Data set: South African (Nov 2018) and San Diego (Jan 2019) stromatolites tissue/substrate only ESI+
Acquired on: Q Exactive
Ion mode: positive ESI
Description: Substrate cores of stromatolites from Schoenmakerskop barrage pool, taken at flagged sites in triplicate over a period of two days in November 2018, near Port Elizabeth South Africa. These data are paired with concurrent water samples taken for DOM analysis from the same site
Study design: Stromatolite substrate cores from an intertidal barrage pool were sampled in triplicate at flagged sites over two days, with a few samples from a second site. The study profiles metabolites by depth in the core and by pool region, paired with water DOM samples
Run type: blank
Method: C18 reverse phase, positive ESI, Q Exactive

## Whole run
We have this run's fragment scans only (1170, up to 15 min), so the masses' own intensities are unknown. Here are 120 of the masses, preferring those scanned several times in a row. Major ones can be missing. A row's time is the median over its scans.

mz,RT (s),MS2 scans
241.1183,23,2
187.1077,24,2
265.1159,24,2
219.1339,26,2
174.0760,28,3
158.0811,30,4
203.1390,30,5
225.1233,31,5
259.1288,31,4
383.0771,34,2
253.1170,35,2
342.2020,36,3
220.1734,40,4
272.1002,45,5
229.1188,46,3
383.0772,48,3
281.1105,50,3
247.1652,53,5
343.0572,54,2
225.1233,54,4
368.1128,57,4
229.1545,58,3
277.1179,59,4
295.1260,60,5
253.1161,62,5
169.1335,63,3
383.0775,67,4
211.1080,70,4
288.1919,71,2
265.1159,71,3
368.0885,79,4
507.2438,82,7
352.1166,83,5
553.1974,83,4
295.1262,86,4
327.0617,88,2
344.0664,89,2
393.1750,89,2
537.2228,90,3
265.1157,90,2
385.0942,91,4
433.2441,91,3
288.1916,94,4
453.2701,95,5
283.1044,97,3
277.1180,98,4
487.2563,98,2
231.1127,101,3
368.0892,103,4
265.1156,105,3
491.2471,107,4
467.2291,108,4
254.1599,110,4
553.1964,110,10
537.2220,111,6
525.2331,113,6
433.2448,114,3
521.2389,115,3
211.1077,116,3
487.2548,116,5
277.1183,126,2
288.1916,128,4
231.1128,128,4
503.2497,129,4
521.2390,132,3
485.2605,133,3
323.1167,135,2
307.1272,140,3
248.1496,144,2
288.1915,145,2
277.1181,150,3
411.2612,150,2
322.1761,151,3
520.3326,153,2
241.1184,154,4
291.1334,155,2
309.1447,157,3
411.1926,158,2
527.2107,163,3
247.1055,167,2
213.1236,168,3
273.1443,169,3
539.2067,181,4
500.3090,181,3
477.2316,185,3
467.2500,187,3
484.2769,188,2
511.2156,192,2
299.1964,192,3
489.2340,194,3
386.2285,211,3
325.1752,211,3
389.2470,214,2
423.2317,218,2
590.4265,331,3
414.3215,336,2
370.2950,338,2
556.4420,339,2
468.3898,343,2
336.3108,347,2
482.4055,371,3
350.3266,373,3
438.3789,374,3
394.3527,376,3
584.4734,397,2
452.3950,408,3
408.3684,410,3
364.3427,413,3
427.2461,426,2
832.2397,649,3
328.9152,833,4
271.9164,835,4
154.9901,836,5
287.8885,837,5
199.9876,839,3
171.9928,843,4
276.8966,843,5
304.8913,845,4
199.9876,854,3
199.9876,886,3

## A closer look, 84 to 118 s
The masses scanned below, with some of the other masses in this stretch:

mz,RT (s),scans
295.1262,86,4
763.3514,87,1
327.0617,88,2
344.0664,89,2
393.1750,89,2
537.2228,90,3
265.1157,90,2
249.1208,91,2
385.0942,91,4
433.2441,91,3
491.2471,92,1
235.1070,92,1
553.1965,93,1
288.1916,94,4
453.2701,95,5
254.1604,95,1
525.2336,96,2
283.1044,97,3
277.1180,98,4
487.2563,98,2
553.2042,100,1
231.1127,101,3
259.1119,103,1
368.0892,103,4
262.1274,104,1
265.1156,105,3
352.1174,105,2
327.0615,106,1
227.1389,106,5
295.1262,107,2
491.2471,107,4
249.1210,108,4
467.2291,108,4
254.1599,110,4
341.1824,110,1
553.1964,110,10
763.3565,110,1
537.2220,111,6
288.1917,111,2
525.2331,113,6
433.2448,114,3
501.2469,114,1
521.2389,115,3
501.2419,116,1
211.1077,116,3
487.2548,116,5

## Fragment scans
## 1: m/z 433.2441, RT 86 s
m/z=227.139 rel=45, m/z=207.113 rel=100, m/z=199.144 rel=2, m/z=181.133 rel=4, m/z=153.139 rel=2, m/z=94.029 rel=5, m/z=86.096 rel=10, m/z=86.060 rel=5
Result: Ion C22H33N4O5+, likely [M+H]+ of C22H32N4O5; structure open.
Fragment ions:
  86.060 = C4H8NO+
  86.096 = C5H12N+
  94.029 = C5H4NO+
  181.133 = C10H17N2O+
  207.113 = C11H15N2O2+
  227.139 = C11H19N2O3+

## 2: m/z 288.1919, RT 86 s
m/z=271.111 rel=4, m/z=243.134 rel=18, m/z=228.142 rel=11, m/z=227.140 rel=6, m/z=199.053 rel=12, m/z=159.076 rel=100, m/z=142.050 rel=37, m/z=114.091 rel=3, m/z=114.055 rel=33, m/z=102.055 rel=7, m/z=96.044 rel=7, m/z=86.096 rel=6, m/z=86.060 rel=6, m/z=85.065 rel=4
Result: Best ion formula, uncertain: C13H26N3O4+.
Fragment ions:
  86.060 = C4H8NO+
  86.096 = C5H12N+
  96.044 = C5H6NO+
  102.055 = C4H8NO2+
  114.055 = C5H8NO2+
  142.050 = C6H8NO3+
  159.076 = C6H11N2O3+
  243.134 = C11H19N2O4+ (C2H7N lost)

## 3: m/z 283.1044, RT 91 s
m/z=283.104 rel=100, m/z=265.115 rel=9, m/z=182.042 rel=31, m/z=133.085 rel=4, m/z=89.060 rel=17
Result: The ion is C14H16N2NaO3+. This ion alone may not settle the call.

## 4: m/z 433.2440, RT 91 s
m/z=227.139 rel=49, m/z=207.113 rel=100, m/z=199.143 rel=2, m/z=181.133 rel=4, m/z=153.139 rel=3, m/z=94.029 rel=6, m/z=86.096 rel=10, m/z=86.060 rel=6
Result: Ion C22H33N4O5+, likely [M+H]+ of C22H32N4O5; structure open.
Fragment ions:
  86.060 = C4H8NO+
  86.096 = C5H12N+
  94.029 = C5H4NO+
  181.133 = C10H17N2O+
  207.113 = C11H15N2O2+
  227.139 = C11H19N2O3+

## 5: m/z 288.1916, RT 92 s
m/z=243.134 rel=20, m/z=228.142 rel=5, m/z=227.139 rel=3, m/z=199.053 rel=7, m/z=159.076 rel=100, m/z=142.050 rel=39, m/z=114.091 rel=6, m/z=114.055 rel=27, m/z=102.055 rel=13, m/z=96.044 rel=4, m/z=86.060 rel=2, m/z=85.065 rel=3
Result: Best ion formula, uncertain: C13H26N3O4+.
Fragment ions:
  102.055 = C4H8NO2+
  114.055 = C5H8NO2+
  114.091 = C6H12NO+
  142.050 = C6H8NO3+
  159.076 = C6H11N2O3+
  243.134 = C11H19N2O4+ (C2H7N lost)

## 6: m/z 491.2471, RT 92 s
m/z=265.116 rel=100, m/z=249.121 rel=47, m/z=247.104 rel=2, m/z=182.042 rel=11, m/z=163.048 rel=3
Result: Best ion formula, uncertain: C22H36N4NaO7+.
Fragment ions:
  182.042 = C6H9NNaO4+
  249.121 = C11H18N2NaO3+
  265.116 = C11H18N2NaO4+

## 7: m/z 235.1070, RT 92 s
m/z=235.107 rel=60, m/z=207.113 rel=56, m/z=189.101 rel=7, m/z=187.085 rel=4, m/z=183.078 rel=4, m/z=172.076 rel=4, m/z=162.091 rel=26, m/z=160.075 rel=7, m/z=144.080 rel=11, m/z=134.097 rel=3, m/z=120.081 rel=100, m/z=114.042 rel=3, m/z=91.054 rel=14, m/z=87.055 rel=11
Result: [M+H]+ of C12H14N2O3; a weak lead is CYCLO(-PHE-SER), O=C1NC(Cc2ccccc2)C(=O)NC1CO or something close to it. Likely class: Carboxylic acids and derivatives.
Fragment ions:
  87.055 = C3H7N2O+
  91.054 = C7H7+
  120.081 = C8H10N+
  144.080 = C10H10N+ (C2H5NO3 lost)
  160.075 = C10H10NO+ (C2H5NO2 lost)
  162.091 = C10H12NO+ (C2H3NO2 lost)
  189.101 = C11H13N2O+ (CH2O2 lost)
  207.113 = C11H15N2O2+ (CO lost)
  235.107 = C12H15N2O3+ (precursor)

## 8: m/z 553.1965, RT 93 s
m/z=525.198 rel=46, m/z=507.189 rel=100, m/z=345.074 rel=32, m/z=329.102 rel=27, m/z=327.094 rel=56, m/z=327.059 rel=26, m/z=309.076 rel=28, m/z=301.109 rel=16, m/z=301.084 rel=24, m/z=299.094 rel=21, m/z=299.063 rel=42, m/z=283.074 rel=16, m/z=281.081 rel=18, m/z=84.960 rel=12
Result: Neutral losses: CH2O2 to 507.189.

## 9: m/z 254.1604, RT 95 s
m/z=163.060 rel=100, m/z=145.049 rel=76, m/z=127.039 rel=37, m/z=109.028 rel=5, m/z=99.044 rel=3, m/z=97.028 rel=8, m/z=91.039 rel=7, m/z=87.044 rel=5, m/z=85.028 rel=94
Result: Ion C10H24NO6+, likely [M+NH4]+ of C10H20O6; structure open. Some main peaks are unassigned, so the spectrum may be mixed.

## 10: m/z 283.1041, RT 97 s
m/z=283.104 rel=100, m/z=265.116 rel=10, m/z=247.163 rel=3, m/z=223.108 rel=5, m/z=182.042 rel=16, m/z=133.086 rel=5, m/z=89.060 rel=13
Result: The ion is C14H16N2NaO3+. This ion alone may not settle the call.

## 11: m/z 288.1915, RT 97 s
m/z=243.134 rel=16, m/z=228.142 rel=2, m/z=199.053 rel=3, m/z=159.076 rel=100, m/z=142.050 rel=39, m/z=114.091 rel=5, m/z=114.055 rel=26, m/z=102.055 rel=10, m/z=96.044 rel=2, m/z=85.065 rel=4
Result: Best ion formula, uncertain: C13H26N3O4+.
Fragment ions:
  102.055 = C4H8NO2+
  114.055 = C5H8NO2+
  114.091 = C6H12NO+
  142.050 = C6H8NO3+
  159.076 = C6H11N2O3+
  243.134 = C11H19N2O4+ (C2H7N lost)

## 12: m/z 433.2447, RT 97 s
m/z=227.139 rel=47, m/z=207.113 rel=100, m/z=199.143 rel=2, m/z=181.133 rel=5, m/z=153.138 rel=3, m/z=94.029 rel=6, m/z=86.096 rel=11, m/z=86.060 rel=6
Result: Ion C22H33N4O5+, likely [M+H]+ of C22H32N4O5; structure open.
Fragment ions:
  86.060 = C4H8NO+
  86.096 = C5H12N+
  94.029 = C5H4NO+
  181.133 = C10H17N2O+
  207.113 = C11H15N2O2+
  227.139 = C11H19N2O3+

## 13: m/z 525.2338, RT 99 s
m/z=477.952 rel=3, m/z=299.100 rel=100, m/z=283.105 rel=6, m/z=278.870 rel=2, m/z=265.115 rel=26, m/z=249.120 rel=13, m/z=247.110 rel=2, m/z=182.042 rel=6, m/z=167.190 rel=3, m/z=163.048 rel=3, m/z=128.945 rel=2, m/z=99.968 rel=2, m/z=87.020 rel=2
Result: Ranked ion formulas (unconfirmed): C23H39N2NaO8P+ 0.70. The first would be C23H39N2O8P as [M+Na]+. Assuming C23H39N2NaO8P+: fragments: 265.115 C11H18N2NaO4+, 249.120 C11H18N2NaO3+, 182.042 C6H9NNaO4+.

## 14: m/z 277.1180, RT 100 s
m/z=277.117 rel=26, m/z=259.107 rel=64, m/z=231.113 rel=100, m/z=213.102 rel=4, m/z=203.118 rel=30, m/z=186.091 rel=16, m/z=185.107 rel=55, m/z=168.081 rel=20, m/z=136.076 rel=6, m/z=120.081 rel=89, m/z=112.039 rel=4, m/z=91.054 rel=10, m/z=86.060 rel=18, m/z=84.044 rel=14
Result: Ion C14H17N2O4+, likely [M+H]+ of C14H16N2O4; structure open.
Fragment ions:
  84.044 = C4H6NO+
  86.060 = C4H8NO+
  91.054 = C7H7+
  120.081 = C8H10N+
  136.076 = C8H10NO+
  168.081 = C12H10N+
  185.107 = C12H13N2+ (C2H4O4 lost)
  186.091 = C12H12NO+ (C2H5NO3 lost)
  203.118 = C12H15N2O+ (C2H2O3 lost)
  231.113 = C13H15N2O2+ (CH2O2 lost)
  259.107 = C14H15N2O3+ (H2O lost)
  277.117 = C14H17N2O4+ (precursor)

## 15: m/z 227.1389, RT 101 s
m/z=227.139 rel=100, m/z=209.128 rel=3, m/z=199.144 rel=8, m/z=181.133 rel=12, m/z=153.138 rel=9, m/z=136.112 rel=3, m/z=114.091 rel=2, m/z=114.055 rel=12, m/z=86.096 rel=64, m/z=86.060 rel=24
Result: The ion is C11H19N2O3+.
Fragment ions:
  86.060 = C4H8NO+
  86.096 = C5H12N+
  114.055 = C5H8NO2+
  136.112 = C9H14N+ (C2H5NO3 lost)
  153.138 = C9H17N2+ (C2H2O3 lost)
  181.133 = C10H17N2O+ (CH2O2 lost)
  199.144 = C10H19N2O2+ (CO lost)
  209.128 = C11H17N2O2+ (H2O lost)
  227.139 = C11H19N2O3+ (precursor)

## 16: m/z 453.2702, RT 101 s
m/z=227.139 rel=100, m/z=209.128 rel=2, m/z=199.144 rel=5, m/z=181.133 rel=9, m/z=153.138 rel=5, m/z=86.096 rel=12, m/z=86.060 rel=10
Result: The ion is C22H37N4O6+.
Fragment ions:
  86.060 = C4H8NO+
  86.096 = C5H12N+
  153.138 = C9H17N2+
  181.133 = C10H17N2O+
  199.144 = C10H19N2O2+
  227.139 = C11H19N2O3+

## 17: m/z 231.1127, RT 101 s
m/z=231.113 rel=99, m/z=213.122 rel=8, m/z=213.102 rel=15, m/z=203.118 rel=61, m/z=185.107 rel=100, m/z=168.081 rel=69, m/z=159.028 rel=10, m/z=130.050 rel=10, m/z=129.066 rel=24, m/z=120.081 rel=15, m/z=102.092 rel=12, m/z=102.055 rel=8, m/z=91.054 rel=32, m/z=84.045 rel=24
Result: The ion is C13H15N2O2+.
Fragment ions:
  84.045 = C4H6NO+
  91.054 = C7H7+
  102.055 = C4H8NO2+
  120.081 = C8H10N+
  129.066 = C5H9N2O2+
  168.081 = C12H10N+ (CH5NO2 lost)
  185.107 = C12H13N2+ (CH2O2 lost)
  203.118 = C12H15N2O+ (CO lost)
  213.102 = C13H13N2O+ (H2O lost)
  231.113 = C13H15N2O2+ (precursor)

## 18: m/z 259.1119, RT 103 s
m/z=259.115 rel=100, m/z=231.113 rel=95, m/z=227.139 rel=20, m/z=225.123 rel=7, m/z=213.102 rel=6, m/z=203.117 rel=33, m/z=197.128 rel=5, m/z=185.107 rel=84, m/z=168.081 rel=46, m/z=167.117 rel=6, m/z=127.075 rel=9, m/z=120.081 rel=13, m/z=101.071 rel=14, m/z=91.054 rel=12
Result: Fragments with one fitting formula: 127.075 C7H11O2+, 120.081 C8H10N+, 101.071 C4H9N2O+, 91.054 C7H7+.

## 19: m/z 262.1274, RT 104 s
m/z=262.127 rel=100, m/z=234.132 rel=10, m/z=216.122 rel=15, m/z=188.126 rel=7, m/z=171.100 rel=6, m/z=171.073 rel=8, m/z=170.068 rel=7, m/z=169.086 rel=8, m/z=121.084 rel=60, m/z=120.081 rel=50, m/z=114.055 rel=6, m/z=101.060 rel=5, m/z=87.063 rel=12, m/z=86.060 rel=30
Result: Best ion formula, uncertain: C14H17N2O3+. The selected precursor is its M+1 isotope peak.

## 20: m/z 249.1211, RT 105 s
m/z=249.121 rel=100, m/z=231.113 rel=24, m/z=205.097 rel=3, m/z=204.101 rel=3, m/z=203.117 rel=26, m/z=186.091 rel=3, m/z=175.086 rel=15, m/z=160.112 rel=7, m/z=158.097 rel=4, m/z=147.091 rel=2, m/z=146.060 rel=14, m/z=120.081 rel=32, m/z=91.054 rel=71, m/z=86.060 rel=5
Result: Ion C11H18N2NaO3+, likely [M+Na]+ of C11H18N2O3; structure open. This ion alone may not settle the call.
Fragment ions:
  86.060 = C4H8NO+
  91.054 = C7H7+
  120.081 = C8H10N+
  146.060 = C9H8NO+
  158.097 = C11H12N+
  160.112 = C11H14N+
  175.086 = C10H11N2O+
  249.121 = C11H18N2NaO3+ (precursor)

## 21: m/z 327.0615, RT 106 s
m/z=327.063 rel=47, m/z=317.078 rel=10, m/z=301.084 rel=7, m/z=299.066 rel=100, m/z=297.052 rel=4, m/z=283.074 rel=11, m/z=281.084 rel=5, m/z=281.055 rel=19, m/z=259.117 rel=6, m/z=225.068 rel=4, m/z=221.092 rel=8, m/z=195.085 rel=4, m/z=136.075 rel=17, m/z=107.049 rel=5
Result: Neutral losses: CO to 299.066, CH2O2 to 281.055. Fragments with one fitting formula: 107.049 C7H7O+.

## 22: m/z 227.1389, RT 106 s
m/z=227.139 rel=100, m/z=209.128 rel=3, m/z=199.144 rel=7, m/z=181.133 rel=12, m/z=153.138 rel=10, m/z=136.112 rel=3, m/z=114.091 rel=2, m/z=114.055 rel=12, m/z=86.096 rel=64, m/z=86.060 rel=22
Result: The ion is C11H19N2O3+.
Fragment ions:
  86.060 = C4H8NO+
  86.096 = C5H12N+
  114.055 = C5H8NO2+
  136.112 = C9H14N+ (C2H5NO3 lost)
  153.138 = C9H17N2+ (C2H2O3 lost)
  181.133 = C10H17N2O+ (CH2O2 lost)
  199.144 = C10H19N2O2+ (CO lost)
  209.128 = C11H17N2O2+ (H2O lost)
  227.139 = C11H19N2O3+ (precursor)

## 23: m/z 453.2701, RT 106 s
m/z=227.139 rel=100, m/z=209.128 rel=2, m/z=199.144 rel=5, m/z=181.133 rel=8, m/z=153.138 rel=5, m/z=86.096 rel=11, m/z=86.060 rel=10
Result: The ion is C22H37N4O6+.
Fragment ions:
  86.060 = C4H8NO+
  86.096 = C5H12N+
  153.138 = C9H17N2+
  181.133 = C10H17N2O+
  199.144 = C10H19N2O2+
  227.139 = C11H19N2O3+

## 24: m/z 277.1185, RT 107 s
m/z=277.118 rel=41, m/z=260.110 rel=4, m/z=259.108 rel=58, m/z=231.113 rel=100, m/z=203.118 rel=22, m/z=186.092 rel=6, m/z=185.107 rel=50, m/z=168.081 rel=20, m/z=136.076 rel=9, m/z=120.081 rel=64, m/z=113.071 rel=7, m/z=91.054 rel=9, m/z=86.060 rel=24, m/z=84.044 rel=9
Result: Ion C14H17N2O4+, likely [M+H]+ of C14H16N2O4; structure open.
Fragment ions:
  84.044 = C4H6NO+
  86.060 = C4H8NO+
  91.054 = C7H7+
  113.071 = C5H9N2O+
  120.081 = C8H10N+
  136.076 = C8H10NO+
  168.081 = C12H10N+
  185.107 = C12H13N2+ (C2H4O4 lost)
  186.092 = C12H12NO+ (C2H5NO3 lost)
  203.118 = C12H15N2O+ (C2H2O3 lost)
  231.113 = C13H15N2O2+ (CH2O2 lost)
  259.108 = C14H15N2O3+ (H2O lost)
  277.118 = C14H17N2O4+ (precursor)

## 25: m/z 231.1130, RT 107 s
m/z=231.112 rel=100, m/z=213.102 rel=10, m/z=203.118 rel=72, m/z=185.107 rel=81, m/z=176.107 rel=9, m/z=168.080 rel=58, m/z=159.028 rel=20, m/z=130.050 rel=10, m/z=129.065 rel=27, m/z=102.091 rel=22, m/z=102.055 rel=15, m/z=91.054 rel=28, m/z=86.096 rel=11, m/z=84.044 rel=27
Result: The ion is C13H15N2O2+.
Fragment ions:
  84.044 = C4H6NO+
  91.054 = C7H7+
  102.055 = C4H8NO2+
  129.065 = C5H9N2O2+
  168.080 = C12H10N+ (CH5NO2 lost)
  176.107 = C11H14NO+ (C2HNO lost)
  185.107 = C12H13N2+ (CH2O2 lost)
  203.118 = C12H15N2O+ (CO lost)
  213.102 = C13H13N2O+ (H2O lost)
  231.112 = C13H15N2O2+ (precursor)

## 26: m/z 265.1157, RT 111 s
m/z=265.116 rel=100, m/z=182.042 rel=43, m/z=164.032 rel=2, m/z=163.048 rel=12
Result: Ion C11H18N2NaO4+, likely [M+Na]+ of C11H18N2O4; structure open. This ion alone may not settle the call.
Fragment ions:
  163.048 = C6H8N2NaO2+
  164.032 = C6H7NNaO3+
  182.042 = C6H9NNaO4+ (C5H9N lost)
  265.116 = C11H18N2NaO4+ (precursor)

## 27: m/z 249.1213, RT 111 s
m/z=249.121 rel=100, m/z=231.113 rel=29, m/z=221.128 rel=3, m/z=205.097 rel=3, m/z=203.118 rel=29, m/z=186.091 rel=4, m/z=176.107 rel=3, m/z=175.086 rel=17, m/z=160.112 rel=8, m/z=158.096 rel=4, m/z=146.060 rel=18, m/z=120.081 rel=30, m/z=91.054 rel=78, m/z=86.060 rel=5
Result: Ion C11H18N2NaO3+, likely [M+Na]+ of C11H18N2O3; structure open. This ion alone may not settle the call.
Fragment ions:
  86.060 = C4H8NO+
  91.054 = C7H7+
  120.081 = C8H10N+
  146.060 = C9H8NO+
  158.096 = C11H12N+
  160.112 = C11H14N+
  175.086 = C10H11N2O+
  249.121 = C11H18N2NaO3+ (precursor)

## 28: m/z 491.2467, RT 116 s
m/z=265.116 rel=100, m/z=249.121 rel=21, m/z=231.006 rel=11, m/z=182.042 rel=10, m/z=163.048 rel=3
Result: Best ion formula, uncertain: C22H36N4NaO7+.
Fragment ions:
  182.042 = C6H9NNaO4+
  249.121 = C11H18N2NaO3+
  265.116 = C11H18N2NaO4+

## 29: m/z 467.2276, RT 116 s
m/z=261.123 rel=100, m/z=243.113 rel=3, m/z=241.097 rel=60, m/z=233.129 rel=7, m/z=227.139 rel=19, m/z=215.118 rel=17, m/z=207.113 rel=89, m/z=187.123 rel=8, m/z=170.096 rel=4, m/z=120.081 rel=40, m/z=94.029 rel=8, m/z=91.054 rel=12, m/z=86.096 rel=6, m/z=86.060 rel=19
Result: Ion C25H31N4O5+, likely [M+H]+ of C25H30N4O5; structure open.
Fragment ions:
  86.060 = C4H8NO+
  86.096 = C5H12N+
  91.054 = C7H7+
  94.029 = C5H4NO+
  120.081 = C8H10N+
  187.123 = C12H15N2+
  207.113 = C11H15N2O2+
  215.118 = C13H15N2O+
  227.139 = C11H19N2O3+
  233.129 = C13H17N2O2+
  241.097 = C14H13N2O2+
  261.123 = C14H17N2O3+

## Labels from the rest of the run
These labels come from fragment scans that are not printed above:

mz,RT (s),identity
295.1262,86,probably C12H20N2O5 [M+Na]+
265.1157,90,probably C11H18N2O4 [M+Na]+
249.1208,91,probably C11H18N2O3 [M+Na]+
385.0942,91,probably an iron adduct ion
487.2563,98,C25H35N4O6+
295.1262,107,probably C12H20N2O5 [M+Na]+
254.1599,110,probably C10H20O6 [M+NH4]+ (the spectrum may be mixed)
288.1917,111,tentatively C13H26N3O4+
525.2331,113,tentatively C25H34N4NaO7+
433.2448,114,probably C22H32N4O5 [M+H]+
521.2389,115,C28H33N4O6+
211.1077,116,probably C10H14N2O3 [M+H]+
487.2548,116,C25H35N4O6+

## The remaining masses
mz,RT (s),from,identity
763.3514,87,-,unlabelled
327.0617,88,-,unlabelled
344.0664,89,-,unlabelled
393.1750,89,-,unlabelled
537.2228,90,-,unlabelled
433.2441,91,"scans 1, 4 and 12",probably C22H32N4O5 [M+H]+
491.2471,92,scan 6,tentatively C22H36N4NaO7+
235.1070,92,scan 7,"tentatively CYCLO(-PHE-SER) or an isomer, C12H14N2O3 [M+H]+"
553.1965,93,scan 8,unlabelled
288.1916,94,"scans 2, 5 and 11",tentatively C13H26N3O4+
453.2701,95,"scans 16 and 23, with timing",probably [2M+H]+ of the molecule that gives 249.1208 (C11H18N2O3)
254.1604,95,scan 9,probably C10H20O6 [M+NH4]+ (the spectrum may be mixed)
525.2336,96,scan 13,unlabelled
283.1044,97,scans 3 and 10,probably C14H16N2NaO3+
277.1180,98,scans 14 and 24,probably C14H16N2O4 [M+H]+
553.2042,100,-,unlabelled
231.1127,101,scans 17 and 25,C13H15N2O2+
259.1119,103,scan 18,unlabelled
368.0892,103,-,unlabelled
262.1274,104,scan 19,perhaps an isotope peak of C14H17N2O3+
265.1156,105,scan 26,probably C11H18N2O4 [M+Na]+
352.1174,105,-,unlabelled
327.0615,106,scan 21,unlabelled
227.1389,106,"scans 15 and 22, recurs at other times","C11H19N2O3+ (perhaps background, or a peak's tail)"
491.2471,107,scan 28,tentatively C22H36N4NaO7+
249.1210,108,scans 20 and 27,probably C11H18N2O3 [M+Na]+
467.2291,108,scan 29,probably C25H30N4O5 [M+H]+
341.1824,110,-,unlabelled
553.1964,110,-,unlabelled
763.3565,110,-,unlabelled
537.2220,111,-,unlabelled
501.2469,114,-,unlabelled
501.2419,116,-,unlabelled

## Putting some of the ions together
- At 91 s, 2 masses probably come from one molecule, C11H18N2O3: 249.1208 [M+Na]+ and 453.2701 [2M+H]+.